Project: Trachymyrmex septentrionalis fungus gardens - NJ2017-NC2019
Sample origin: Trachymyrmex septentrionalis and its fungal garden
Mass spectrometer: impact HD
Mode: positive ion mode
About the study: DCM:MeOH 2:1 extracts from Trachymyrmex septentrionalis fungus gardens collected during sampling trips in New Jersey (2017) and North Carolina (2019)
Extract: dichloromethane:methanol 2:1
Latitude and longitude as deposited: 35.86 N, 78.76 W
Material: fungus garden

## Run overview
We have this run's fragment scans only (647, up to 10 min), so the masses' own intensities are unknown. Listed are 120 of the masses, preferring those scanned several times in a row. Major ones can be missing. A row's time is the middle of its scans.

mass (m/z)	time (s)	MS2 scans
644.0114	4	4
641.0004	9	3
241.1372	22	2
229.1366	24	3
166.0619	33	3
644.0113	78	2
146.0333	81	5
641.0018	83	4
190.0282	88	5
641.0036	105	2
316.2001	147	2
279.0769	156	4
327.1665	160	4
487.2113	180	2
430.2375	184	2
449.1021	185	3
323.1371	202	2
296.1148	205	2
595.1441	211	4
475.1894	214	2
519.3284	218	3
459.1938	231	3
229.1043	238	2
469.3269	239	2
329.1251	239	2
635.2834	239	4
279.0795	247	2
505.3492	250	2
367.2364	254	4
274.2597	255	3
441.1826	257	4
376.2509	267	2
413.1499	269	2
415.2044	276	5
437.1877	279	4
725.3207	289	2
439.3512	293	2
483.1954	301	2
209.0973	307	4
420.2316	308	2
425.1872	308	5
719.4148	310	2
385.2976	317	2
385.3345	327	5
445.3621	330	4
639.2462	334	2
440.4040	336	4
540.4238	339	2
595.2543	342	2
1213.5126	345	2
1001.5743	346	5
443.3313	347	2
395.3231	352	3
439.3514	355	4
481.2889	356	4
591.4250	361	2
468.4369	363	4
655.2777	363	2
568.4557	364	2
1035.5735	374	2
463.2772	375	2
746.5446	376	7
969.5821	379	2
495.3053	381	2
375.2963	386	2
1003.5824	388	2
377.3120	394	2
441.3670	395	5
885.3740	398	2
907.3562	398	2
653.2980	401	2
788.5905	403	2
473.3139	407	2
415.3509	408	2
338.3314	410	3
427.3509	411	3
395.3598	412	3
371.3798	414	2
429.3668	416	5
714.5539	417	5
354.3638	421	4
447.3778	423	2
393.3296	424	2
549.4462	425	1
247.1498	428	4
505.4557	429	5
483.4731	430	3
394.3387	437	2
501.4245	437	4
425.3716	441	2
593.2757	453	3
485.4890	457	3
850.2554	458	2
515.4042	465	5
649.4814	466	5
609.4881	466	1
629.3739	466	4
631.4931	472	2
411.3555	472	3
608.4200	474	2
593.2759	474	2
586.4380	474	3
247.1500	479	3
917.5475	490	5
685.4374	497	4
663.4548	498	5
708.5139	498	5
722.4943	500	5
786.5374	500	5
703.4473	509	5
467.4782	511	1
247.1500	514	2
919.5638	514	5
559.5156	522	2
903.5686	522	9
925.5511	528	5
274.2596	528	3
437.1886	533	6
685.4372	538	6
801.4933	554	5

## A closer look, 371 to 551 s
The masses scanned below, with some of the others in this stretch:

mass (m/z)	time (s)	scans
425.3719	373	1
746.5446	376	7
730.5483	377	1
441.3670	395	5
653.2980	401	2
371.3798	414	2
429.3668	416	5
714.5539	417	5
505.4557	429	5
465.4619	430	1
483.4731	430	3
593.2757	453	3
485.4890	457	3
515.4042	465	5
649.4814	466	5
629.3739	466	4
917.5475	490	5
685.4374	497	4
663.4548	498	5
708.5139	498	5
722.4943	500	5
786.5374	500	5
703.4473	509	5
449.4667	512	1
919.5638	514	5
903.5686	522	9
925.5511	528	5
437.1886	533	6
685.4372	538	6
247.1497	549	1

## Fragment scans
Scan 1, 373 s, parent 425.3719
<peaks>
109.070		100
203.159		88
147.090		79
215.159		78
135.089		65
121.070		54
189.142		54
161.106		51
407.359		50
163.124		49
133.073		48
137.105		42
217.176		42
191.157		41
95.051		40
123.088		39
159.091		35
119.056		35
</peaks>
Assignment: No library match. No formula scored well. Neutral losses: H2O to 407.359.

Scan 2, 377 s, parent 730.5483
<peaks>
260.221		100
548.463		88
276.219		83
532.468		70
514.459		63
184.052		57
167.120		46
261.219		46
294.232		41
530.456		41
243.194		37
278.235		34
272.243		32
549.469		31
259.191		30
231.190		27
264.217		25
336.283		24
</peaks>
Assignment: Best ion formula, uncertain: C40H76NO10+. A better scan would help confirm this.

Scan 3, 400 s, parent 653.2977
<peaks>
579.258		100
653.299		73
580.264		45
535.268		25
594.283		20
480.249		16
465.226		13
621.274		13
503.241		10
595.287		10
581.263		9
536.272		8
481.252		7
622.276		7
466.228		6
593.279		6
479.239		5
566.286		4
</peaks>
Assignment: C37H41N4O7+; most likely C37H40N4O7 as [M+H]+. No structure assigned.

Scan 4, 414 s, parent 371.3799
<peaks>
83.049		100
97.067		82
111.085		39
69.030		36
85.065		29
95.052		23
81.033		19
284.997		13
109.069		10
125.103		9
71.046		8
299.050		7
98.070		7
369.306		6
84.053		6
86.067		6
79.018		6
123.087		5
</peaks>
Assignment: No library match. No formula scored well. By mass alone: 83.049 C5H7O+, 81.033 C5H5O+, 79.018 C5H3O+.

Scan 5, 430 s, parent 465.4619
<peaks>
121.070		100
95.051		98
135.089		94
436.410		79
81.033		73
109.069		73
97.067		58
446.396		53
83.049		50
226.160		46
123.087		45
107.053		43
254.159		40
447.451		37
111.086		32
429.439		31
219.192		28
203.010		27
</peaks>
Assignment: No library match. No formula scored well. Neutral losses: H2O to 447.451, 2 H2O to 429.439. By mass alone: 83.049 C5H7O+, 81.033 C5H5O+.

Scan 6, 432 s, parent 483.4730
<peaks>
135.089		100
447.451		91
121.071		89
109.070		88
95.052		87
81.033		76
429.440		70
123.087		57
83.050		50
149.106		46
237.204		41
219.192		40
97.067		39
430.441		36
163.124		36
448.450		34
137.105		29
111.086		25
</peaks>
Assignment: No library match. No formula scored well. Neutral losses: 2 H2O to 447.451, 3 H2O to 429.440. By mass alone: 81.033 C5H5O+.

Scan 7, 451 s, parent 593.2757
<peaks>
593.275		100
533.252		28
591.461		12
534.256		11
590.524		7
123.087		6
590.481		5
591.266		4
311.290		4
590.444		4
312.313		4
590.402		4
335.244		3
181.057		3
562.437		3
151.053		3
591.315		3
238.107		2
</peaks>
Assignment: Best ion formula, uncertain: C35H37N4O5+. A better scan would help confirm this.

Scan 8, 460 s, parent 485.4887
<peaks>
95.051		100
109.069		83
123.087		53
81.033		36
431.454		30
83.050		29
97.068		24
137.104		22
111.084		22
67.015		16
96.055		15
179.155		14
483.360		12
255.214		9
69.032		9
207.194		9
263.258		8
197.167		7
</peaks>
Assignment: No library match. No formula scored well. By mass alone: 83.050 C5H7O+, 81.033 C5H5O+.

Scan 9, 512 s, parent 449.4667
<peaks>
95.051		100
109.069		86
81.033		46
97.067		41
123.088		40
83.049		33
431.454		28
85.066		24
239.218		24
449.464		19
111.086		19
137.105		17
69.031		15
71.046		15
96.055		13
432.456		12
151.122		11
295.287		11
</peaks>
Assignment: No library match. No formula scored well. By mass alone: 83.049 C5H7O+.

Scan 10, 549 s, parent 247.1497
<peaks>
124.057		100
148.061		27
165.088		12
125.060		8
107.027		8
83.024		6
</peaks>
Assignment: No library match. No formula scored well.

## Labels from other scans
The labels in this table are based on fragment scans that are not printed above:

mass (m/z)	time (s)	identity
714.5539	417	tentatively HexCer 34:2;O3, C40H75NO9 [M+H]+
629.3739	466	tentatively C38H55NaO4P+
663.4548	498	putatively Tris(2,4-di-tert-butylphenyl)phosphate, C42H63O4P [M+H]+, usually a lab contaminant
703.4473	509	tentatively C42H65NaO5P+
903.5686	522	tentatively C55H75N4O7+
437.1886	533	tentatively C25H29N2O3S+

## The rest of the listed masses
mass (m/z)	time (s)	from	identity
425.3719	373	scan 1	unassigned
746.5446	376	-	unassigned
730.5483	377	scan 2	tentatively C40H76NO10+
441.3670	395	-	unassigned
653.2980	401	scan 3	probably C37H40N4O7 [M+H]+
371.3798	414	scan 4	unassigned
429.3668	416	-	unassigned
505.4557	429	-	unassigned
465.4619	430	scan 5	unassigned
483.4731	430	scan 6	unassigned
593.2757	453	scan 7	tentatively C35H37N4O5+
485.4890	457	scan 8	unassigned
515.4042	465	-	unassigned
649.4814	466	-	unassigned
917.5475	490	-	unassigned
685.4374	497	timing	probably [M+Na]+ of the molecule that gives 663.4548 (putatively Tris(2,4-di-tert-butylphenyl)phosphate), usually a lab contaminant
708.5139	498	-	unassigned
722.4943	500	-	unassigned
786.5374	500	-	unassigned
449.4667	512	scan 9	unassigned
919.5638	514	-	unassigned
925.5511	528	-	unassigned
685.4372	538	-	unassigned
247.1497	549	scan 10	unassigned

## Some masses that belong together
- At 498 s, 2 masses probably come from one molecule, putatively Tris(2,4-di-tert-butylphenyl)phosphate (C42H63O4P), usually a lab contaminant: 663.4548 [M+H]+ and 685.4374 [M+Na]+.